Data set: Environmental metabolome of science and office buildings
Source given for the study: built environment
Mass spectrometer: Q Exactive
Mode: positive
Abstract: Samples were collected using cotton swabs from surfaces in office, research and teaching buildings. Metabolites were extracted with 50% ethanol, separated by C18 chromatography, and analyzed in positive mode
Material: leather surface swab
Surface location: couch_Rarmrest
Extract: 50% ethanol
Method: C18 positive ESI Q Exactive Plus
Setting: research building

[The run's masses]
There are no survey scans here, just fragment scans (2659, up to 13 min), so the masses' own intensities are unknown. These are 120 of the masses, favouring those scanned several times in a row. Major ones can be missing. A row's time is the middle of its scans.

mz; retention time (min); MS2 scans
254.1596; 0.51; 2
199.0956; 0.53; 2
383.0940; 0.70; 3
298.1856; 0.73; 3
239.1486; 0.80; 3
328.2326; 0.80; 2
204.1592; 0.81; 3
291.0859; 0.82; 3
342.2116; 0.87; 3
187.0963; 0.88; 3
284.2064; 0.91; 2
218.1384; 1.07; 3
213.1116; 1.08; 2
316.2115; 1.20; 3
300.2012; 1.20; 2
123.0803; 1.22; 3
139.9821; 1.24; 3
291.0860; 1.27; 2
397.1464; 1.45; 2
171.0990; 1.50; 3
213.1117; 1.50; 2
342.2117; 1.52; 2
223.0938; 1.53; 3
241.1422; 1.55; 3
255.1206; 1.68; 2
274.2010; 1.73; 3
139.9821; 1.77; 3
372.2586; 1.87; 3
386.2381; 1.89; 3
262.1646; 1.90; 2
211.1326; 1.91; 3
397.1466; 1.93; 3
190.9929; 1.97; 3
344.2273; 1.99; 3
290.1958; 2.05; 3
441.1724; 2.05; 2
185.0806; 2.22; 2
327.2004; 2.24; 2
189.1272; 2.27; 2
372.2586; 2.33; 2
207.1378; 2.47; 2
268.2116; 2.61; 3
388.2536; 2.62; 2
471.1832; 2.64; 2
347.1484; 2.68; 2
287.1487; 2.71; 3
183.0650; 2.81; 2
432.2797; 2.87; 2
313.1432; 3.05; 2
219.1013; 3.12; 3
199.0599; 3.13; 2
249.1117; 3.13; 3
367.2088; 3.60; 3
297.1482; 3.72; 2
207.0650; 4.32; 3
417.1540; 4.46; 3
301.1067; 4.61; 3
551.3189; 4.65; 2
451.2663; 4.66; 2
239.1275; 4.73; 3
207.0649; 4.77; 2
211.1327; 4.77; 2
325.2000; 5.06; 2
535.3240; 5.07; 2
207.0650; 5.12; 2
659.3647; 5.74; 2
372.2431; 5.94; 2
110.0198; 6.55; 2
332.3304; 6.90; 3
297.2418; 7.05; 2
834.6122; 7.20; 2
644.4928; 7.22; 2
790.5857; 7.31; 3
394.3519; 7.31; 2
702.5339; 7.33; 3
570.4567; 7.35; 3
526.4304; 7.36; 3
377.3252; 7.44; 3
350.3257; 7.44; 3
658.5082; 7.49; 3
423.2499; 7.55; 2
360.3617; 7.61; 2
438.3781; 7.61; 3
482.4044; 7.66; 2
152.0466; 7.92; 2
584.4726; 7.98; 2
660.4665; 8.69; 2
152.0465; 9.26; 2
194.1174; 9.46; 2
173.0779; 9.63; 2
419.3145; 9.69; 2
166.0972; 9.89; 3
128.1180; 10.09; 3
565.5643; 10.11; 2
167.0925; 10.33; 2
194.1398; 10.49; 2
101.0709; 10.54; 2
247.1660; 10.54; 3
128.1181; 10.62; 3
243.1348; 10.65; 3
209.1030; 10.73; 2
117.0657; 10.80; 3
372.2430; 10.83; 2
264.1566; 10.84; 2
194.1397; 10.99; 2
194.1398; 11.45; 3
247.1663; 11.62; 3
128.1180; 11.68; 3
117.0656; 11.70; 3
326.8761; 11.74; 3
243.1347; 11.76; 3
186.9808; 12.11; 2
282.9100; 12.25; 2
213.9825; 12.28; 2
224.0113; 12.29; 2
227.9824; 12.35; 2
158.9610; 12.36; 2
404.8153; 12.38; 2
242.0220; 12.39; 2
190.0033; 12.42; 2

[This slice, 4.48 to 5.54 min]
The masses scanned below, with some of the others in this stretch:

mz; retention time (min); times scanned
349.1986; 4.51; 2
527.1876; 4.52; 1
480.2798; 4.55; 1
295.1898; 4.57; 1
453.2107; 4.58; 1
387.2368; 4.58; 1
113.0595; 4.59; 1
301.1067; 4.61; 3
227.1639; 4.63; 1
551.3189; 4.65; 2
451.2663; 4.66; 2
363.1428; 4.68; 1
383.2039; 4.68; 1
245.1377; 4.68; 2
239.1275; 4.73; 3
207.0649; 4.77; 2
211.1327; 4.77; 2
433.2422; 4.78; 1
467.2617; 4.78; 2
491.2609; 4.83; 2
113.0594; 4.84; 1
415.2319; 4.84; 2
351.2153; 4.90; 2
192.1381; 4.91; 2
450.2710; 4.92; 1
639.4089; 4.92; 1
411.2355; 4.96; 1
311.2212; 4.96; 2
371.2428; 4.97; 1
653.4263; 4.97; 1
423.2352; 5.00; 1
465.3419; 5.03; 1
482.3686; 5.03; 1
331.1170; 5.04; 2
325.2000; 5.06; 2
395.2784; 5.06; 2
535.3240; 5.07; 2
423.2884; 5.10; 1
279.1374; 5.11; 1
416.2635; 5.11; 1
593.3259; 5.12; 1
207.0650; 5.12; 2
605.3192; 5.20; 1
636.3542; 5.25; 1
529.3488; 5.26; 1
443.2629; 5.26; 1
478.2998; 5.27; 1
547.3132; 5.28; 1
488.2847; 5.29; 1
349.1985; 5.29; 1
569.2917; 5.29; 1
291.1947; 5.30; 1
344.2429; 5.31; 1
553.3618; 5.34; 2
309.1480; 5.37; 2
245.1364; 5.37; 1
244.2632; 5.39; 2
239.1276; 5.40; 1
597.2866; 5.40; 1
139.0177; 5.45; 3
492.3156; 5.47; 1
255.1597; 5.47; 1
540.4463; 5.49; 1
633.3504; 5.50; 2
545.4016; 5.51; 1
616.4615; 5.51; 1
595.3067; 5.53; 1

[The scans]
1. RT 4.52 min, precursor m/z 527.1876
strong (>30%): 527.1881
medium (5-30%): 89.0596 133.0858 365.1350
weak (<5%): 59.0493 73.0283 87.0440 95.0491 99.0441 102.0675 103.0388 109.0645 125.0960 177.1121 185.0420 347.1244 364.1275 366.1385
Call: Ion C26H32NaO10+, likely [M+Na]+ of C26H32O10; structure open. This scan alone may not settle the call.
Annotated peaks: m/z 59.0493 C3H7O+; m/z 73.0283 C3H5O2+; m/z 87.0440 C4H7O2+; m/z 89.0596 C4H9O2+; m/z 95.0491 C6H7O+; m/z 99.0441 C5H7O2+; m/z 103.0388 C4H7O3+; m/z 109.0645 C7H9O+; m/z 125.0960 C8H13O+; m/z 133.0858 C6H13O3+; m/z 177.1121 C8H17O4+; m/z 185.0420 C6H10NaO5+; m/z 347.1244 C20H20NaO4+; m/z 364.1275 C20H21NaO5+•; m/z 365.1350 C20H22NaO5+; m/z 527.1881 C26H32NaO10+ (precursor)

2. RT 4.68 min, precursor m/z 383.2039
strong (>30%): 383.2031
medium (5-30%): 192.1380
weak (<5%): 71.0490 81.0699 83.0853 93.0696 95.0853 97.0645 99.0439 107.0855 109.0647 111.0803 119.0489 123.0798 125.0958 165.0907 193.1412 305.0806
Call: Best ion formula, uncertain: C18H32NaO7+. Another ion of the same compound would help confirm this.

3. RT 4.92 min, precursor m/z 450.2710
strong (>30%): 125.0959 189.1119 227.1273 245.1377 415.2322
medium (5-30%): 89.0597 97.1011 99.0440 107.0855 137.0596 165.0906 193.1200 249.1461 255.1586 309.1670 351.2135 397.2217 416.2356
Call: Best ion formula, uncertain: C21H40NO9+.
Annotated peaks: m/z 89.0597 C4H9O2+; m/z 97.1011 C7H13+; m/z 99.0440 C5H7O2+; m/z 107.0855 C8H11+; m/z 125.0959 C8H13O+; m/z 137.0596 C8H9O2+; m/z 165.0906 C10H13O2+; m/z 189.1119 C9H17O4+; m/z 227.1273 C12H19O4+; m/z 245.1377 C12H21O5+; m/z 255.1586 C14H23O4+; m/z 397.2217 C21H33O7+ loss of 2 H2O + NH3; m/z 415.2322 C21H35O8+ loss of H2O + NH3

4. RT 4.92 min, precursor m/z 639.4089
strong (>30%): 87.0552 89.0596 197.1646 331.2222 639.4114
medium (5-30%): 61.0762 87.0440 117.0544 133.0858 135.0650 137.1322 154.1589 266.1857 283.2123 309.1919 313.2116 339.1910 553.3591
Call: Fragments with one fitting formula: 154.1589 C10H20N+, 137.1322 C10H17+, 135.0650 C5H11O4+, 133.0858 C6H13O3+, 117.0544 C5H9O3+, 89.0596 C4H9O2+, 87.0552 C3H7N2O+, 87.0440 C4H7O2+, 61.0762 C2H9N2+. Possible markers: 133.0858 (polyethylene glycol unit), 89.0596 (polyethylene glycol unit).

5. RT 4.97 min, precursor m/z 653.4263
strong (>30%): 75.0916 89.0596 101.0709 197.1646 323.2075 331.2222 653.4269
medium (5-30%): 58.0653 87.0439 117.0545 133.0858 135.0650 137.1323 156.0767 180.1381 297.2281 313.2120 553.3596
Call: Fragments with one fitting formula: 156.0767 C6H10N3O2+, 137.1323 C10H17+, 135.0650 C5H11O4+, 133.0858 C6H13O3+, 117.0545 C5H9O3+, 101.0709 C4H9N2O+, 89.0596 C4H9O2+, 87.0439 C4H7O2+, 75.0916 C3H11N2+, 58.0653 C3H8N+. Possible markers: 133.0858 (polyethylene glycol unit), 89.0596 (polyethylene glycol unit).

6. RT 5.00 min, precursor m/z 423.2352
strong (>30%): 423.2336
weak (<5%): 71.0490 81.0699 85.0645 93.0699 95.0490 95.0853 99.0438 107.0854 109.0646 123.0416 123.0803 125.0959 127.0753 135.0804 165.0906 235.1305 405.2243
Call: Ion C21H36NaO7+, likely [M+Na]+ of C21H36O7; structure open. This scan alone may not settle the call.
Annotated peaks: m/z 71.0490 C4H7O+; m/z 81.0699 C6H9+; m/z 85.0645 C5H9O+; m/z 93.0699 C7H9+; m/z 95.0490 C6H7O+; m/z 95.0853 C7H11+; m/z 99.0438 C5H7O2+; m/z 107.0854 C8H11+; m/z 109.0646 C7H9O+; m/z 123.0416 C5H8NaO2+; m/z 123.0803 C8H11O+; m/z 125.0959 C8H13O+; m/z 127.0753 C7H11O2+; m/z 135.0804 C9H11O+; m/z 165.0906 C10H13O2+; m/z 235.1305 C12H20NaO3+; m/z 405.2243 C21H34NaO6+ loss of H2O; m/z 423.2336 C21H36NaO7+ (precursor)

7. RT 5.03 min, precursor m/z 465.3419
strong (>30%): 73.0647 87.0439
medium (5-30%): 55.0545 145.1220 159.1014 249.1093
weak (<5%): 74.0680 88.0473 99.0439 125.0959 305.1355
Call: Best ion formula, uncertain: C24H49O8+. Another ion of the same compound would help confirm this.
Annotated peaks: m/z 55.0545 C4H7+; m/z 73.0647 C4H9O+; m/z 87.0439 C4H7O2+; m/z 145.1220 C8H17O2+; m/z 159.1014 C8H15O3+

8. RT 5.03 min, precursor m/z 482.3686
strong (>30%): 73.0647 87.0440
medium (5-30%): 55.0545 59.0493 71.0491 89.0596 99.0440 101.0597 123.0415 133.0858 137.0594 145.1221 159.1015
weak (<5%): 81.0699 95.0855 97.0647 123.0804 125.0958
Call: Formula candidates: C24H52NO8+, score 0.75. Top candidate: [M+NH4]+ of C24H48O8. If C24H52NO8+: assigned ions: 159.1015 C8H15O3+, 145.1221 C8H17O2+, 137.0594 C8H9O2+, 133.0858 C6H13O3+, 125.0958 C8H13O+, 101.0597 C5H9O2+, 99.0440 C5H7O2+, 95.0855 C7H11+, 89.0596 C4H9O2+, 87.0440 C4H7O2+, 81.0699 C6H9+, 73.0647 C4H9O+, 71.0491 C4H7O+, 59.0493 C3H7O+, 55.0545 C4H7+.

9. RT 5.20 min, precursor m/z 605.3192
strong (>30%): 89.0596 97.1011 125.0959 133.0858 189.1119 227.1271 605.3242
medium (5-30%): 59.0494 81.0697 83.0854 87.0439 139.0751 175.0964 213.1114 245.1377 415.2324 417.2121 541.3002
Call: Fragments with one fitting formula: 133.0858 C6H13O3+, 125.0959 C8H13O+, 97.1011 C7H13+, 89.0596 C4H9O2+, 87.0439 C4H7O2+, 83.0854 C6H11+, 81.0697 C6H9+, 59.0494 C3H7O+. Possible markers: 133.0858 (polyethylene glycol unit), 89.0596 (polyethylene glycol unit).

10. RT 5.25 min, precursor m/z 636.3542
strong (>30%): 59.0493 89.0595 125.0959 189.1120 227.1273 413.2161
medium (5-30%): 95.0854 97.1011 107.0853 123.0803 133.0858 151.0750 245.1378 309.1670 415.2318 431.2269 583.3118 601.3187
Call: Fragments with one fitting formula: 133.0858 C6H13O3+, 125.0959 C8H13O+, 123.0803 C8H11O+, 107.0853 C8H11+, 97.1011 C7H13+, 95.0854 C7H11+, 89.0595 C4H9O2+, 59.0493 C3H7O+. Possible markers: 133.0858 (polyethylene glycol unit), 89.0595 (polyethylene glycol unit).

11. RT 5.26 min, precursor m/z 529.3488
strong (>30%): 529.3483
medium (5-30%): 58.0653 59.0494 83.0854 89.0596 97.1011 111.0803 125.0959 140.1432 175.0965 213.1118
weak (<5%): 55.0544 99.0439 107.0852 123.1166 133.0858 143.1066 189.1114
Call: Fragments with one fitting formula: 143.1066 C8H15O2+, 140.1432 C9H18N+, 133.0858 C6H13O3+, 125.0959 C8H13O+, 123.1166 C9H15+, 111.0803 C7H11O+, 107.0852 C8H11+, 99.0439 C5H7O2+, 97.1011 C7H13+, 89.0596 C4H9O2+, 83.0854 C6H11+, 59.0494 C3H7O+, 58.0653 C3H8N+, 55.0544 C4H7+. Possible markers: 133.0858 (polyethylene glycol unit), 89.0596 (polyethylene glycol unit). Formula candidates: C27H49N2O8+, score 0.14.

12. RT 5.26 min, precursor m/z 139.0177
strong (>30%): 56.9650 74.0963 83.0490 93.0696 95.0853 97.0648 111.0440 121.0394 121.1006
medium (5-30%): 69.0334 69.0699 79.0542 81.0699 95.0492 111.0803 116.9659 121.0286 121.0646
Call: No confident match or formula.

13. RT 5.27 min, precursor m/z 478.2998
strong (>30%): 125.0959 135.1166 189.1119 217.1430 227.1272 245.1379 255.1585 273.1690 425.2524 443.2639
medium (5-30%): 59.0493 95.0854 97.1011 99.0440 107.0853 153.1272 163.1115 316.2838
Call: Best ion formula, uncertain: C23H44NO9+.
Annotated peaks: m/z 59.0493 C3H7O+; m/z 95.0854 C7H11+; m/z 97.1011 C7H13+; m/z 99.0440 C5H7O2+; m/z 107.0853 C8H11+; m/z 125.0959 C8H13O+; m/z 135.1166 C10H15+; m/z 153.1272 C10H17O+; m/z 163.1115 C11H15O+; m/z 189.1119 C9H17O4+; m/z 217.1430 C11H21O4+; m/z 227.1272 C12H19O4+; m/z 245.1379 C12H21O5+; m/z 255.1585 C14H23O4+; m/z 273.1690 C14H25O5+; m/z 316.2838 C18H38NO3+; m/z 425.2524 C23H37O7+ loss of 2 H2O + NH3; m/z 443.2639 C23H39O8+ loss of H2O + NH3

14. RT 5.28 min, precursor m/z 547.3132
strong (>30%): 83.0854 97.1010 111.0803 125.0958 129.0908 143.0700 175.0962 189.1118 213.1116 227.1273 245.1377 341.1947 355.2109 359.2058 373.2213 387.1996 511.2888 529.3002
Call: Best ion formula, uncertain: C27H47O11+.
Annotated peaks: m/z 83.0854 C6H11+; m/z 97.1010 C7H13+; m/z 111.0803 C7H11O+; m/z 125.0958 C8H13O+; m/z 129.0908 C7H13O2+; m/z 143.0700 C7H11O3+; m/z 175.0962 C8H15O4+; m/z 189.1118 C9H17O4+; m/z 213.1116 C11H17O4+; m/z 227.1273 C12H19O4+; m/z 245.1377 C12H21O5+; m/z 341.1947 C18H29O6+; m/z 355.2109 C19H31O6+; m/z 359.2058 C18H31O7+; m/z 373.2213 C19H33O7+; m/z 387.1996 C19H31O8+; m/z 511.2888 C27H43O9+ loss of 2 H2O; m/z 529.3002 C27H45O10+ loss of H2O

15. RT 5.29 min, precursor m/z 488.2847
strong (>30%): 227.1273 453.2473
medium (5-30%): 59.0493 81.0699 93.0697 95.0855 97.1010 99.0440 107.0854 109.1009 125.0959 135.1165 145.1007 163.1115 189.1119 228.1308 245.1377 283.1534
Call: Best ion formula, uncertain: C24H42NO9+. Another ion of the same compound would help confirm this.
Annotated peaks: m/z 59.0493 C3H7O+; m/z 81.0699 C6H9+; m/z 93.0697 C7H9+; m/z 95.0855 C7H11+; m/z 97.1010 C7H13+; m/z 99.0440 C5H7O2+; m/z 107.0854 C8H11+; m/z 109.1009 C8H13+; m/z 125.0959 C8H13O+; m/z 135.1165 C10H15+; m/z 145.1007 C11H13+; m/z 163.1115 C11H15O+; m/z 189.1119 C9H17O4+; m/z 227.1273 C12H19O4+; m/z 245.1377 C12H21O5+; m/z 283.1534 C15H23O5+; m/z 453.2473 C24H37O8+ loss of H2O + NH3

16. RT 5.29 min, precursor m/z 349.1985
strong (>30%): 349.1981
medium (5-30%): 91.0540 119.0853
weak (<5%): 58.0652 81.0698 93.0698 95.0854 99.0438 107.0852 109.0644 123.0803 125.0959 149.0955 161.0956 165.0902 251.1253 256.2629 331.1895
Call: Best ion formula, uncertain: C18H30NaO5+.
Annotated peaks: m/z 81.0698 C6H9+; m/z 91.0540 C7H7+; m/z 93.0698 C7H9+; m/z 95.0854 C7H11+; m/z 99.0438 C5H7O2+; m/z 107.0852 C8H11+; m/z 109.0644 C7H9O+; m/z 119.0853 C9H11+; m/z 123.0803 C8H11O+; m/z 125.0959 C8H13O+; m/z 149.0955 C10H13O+; m/z 161.0956 C11H13O+; m/z 165.0902 C10H13O2+; m/z 251.1253 C12H20NaO4+ loss of C6H10O; m/z 349.1981 C18H30NaO5+ (precursor)

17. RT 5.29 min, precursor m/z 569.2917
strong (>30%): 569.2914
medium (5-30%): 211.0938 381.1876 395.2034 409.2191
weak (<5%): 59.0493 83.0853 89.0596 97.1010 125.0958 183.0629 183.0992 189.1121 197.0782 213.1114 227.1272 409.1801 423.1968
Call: Best ion formula, uncertain: C27H46NaO11+.
Annotated peaks: m/z 59.0493 C3H7O+; m/z 83.0853 C6H11+; m/z 89.0596 C4H9O2+; m/z 97.1010 C7H13+; m/z 125.0958 C8H13O+; m/z 183.0629 C7H12NaO4+; m/z 183.0992 C8H16NaO3+; m/z 189.1121 C9H17O4+; m/z 197.0782 C8H14NaO4+; m/z 211.0938 C9H16NaO4+; m/z 213.1114 C11H17O4+; m/z 227.1272 C12H19O4+; m/z 381.1876 C18H30NaO7+; m/z 395.2034 C19H32NaO7+; m/z 409.2191 C20H34NaO7+; m/z 423.1968 C20H32NaO8+; m/z 569.2914 C27H46NaO11+ (precursor)

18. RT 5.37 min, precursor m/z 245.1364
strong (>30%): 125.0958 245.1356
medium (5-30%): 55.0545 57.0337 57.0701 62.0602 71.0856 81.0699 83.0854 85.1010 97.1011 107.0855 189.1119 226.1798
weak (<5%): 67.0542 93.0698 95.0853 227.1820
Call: Fragments with one fitting formula: 125.0958 C8H13O+, 107.0855 C8H11+, 97.1011 C7H13+, 95.0853 C7H11+, 93.0698 C7H9+, 85.1010 C6H13+, 83.0854 C6H11+, 81.0699 C6H9+, 71.0856 C5H11+, 67.0542 C5H7+, 62.0602 C2H8NO+, 57.0701 C4H9+, 55.0545 C4H7+.

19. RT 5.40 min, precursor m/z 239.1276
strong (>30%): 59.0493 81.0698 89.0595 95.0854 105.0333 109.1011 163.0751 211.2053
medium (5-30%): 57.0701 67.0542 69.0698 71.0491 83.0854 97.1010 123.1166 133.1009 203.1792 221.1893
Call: Ion C13H19O4+, likely [M+H]+ of C13H18O4; structure open.
Annotated peaks: m/z 57.0701 C4H9+; m/z 59.0493 C3H7O+; m/z 67.0542 C5H7+; m/z 69.0698 C5H9+; m/z 71.0491 C4H7O+; m/z 81.0698 C6H9+; m/z 83.0854 C6H11+; m/z 89.0595 C4H9O2+; m/z 95.0854 C7H11+; m/z 97.1010 C7H13+; m/z 105.0333 C7H5O+; m/z 109.1011 C8H13+; m/z 123.1166 C9H15+; m/z 133.1009 C10H13+; m/z 163.0751 C10H11O2+ loss of C3H8O2

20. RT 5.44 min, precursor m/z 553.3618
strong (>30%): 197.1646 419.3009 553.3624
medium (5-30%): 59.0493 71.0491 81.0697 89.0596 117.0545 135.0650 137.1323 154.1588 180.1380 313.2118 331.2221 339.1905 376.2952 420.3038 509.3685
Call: Fragments with one fitting formula: 154.1588 C10H20N+, 137.1323 C10H17+, 135.0650 C5H11O4+, 117.0545 C5H9O3+, 89.0596 C4H9O2+, 81.0697 C6H9+, 71.0491 C4H7O+, 59.0493 C3H7O+. Possible markers: 89.0596 (polyethylene glycol unit).

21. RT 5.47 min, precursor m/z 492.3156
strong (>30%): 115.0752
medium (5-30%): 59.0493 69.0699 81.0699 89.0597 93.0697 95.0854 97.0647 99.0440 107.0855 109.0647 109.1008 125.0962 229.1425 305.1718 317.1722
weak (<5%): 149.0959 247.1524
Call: Best ion formula, uncertain: C24H46NO9+.
Annotated peaks: m/z 59.0493 C3H7O+; m/z 69.0699 C5H9+; m/z 81.0699 C6H9+; m/z 89.0597 C4H9O2+; m/z 93.0697 C7H9+; m/z 95.0854 C7H11+; m/z 97.0647 C6H9O+; m/z 99.0440 C5H7O2+; m/z 107.0855 C8H11+; m/z 109.0647 C7H9O+; m/z 109.1008 C8H13+; m/z 115.0752 C6H11O2+; m/z 125.0962 C8H13O+; m/z 149.0959 C10H13O+; m/z 229.1425 C12H21O4+

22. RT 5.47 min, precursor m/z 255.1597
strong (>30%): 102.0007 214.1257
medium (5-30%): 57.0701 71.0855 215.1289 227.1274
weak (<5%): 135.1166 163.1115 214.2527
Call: Best ion formula, uncertain: C14H23O4+. This scan alone may not settle the call. Much of the strong signal is not assigned to this ion.

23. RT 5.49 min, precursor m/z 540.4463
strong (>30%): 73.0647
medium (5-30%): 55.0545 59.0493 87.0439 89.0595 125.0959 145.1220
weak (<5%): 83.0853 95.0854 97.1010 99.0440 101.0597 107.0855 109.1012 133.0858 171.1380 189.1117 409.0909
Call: Fragments with one fitting formula: 145.1220 C8H17O2+, 125.0959 C8H13O+, 89.0595 C4H9O2+, 87.0439 C4H7O2+, 73.0647 C4H9O+, 59.0493 C3H7O+, 55.0545 C4H7+.

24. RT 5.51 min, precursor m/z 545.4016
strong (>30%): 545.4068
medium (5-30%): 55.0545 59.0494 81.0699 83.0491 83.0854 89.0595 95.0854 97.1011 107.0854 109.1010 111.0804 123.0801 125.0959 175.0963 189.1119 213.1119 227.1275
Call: Fragments with one fitting formula: 125.0959 C8H13O+, 123.0801 C8H11O+, 111.0804 C7H11O+, 109.1010 C8H13+, 107.0854 C8H11+, 97.1011 C7H13+, 95.0854 C7H11+, 89.0595 C4H9O2+, 83.0854 C6H11+, 83.0491 C5H7O+, 81.0699 C6H9+, 59.0494 C3H7O+, 55.0545 C4H7+. Possible markers: 89.0595 (polyethylene glycol unit).

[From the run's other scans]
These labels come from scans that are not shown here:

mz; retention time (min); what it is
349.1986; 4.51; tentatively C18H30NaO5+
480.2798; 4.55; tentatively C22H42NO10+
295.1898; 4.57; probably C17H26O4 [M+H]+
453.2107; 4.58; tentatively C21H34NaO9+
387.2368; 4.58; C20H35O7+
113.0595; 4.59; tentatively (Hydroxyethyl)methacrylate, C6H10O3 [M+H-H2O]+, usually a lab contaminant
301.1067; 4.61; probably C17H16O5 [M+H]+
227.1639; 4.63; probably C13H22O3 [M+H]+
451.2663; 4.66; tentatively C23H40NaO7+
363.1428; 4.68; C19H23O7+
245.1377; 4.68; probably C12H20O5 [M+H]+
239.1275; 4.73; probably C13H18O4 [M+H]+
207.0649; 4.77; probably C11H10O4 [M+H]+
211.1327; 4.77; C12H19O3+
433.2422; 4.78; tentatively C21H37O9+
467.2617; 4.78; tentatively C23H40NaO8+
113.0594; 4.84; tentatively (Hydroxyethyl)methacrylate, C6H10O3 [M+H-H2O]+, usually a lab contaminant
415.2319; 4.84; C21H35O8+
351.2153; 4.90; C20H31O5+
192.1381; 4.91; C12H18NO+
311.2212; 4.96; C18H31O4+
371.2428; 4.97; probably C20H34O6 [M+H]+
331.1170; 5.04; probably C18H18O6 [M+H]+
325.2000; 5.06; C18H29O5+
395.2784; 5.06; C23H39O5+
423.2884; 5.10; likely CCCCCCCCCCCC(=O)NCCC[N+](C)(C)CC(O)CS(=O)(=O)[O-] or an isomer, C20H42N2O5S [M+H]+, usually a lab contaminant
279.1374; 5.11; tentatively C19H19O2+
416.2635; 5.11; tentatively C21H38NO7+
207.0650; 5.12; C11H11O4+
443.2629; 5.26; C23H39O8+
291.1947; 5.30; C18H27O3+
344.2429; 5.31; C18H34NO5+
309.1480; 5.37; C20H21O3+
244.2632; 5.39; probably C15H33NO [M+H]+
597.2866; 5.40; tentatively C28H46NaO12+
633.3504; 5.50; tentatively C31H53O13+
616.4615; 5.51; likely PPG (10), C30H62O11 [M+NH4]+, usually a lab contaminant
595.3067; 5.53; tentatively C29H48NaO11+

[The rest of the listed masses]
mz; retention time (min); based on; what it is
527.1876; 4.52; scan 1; probably C26H32O10 [M+Na]+
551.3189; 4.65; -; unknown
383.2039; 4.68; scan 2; tentatively C18H32NaO7+
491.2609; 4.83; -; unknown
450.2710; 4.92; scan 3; tentatively C21H40NO9+
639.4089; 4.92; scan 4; unknown
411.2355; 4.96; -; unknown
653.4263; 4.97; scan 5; unknown
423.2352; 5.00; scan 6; probably C21H36O7 [M+Na]+
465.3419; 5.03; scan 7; tentatively C24H49O8+
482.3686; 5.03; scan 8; unknown
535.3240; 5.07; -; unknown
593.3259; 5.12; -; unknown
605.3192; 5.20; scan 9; unknown
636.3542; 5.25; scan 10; unknown
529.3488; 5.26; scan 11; unknown
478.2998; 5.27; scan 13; tentatively C23H44NO9+
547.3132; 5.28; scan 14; tentatively C27H47O11+
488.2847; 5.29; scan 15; tentatively C24H42NO9+
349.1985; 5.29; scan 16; tentatively C18H30NaO5+
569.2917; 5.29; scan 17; tentatively C27H46NaO11+
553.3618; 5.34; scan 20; unknown
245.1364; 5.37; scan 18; unknown
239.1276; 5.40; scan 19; probably C13H18O4 [M+H]+
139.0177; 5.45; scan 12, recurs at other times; unknown (perhaps background, or a peak's tail)
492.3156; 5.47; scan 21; tentatively C24H46NO9+
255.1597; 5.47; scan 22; tentatively C14H23O4+ (the spectrum may be mixed)
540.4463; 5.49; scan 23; unknown
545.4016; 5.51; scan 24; unknown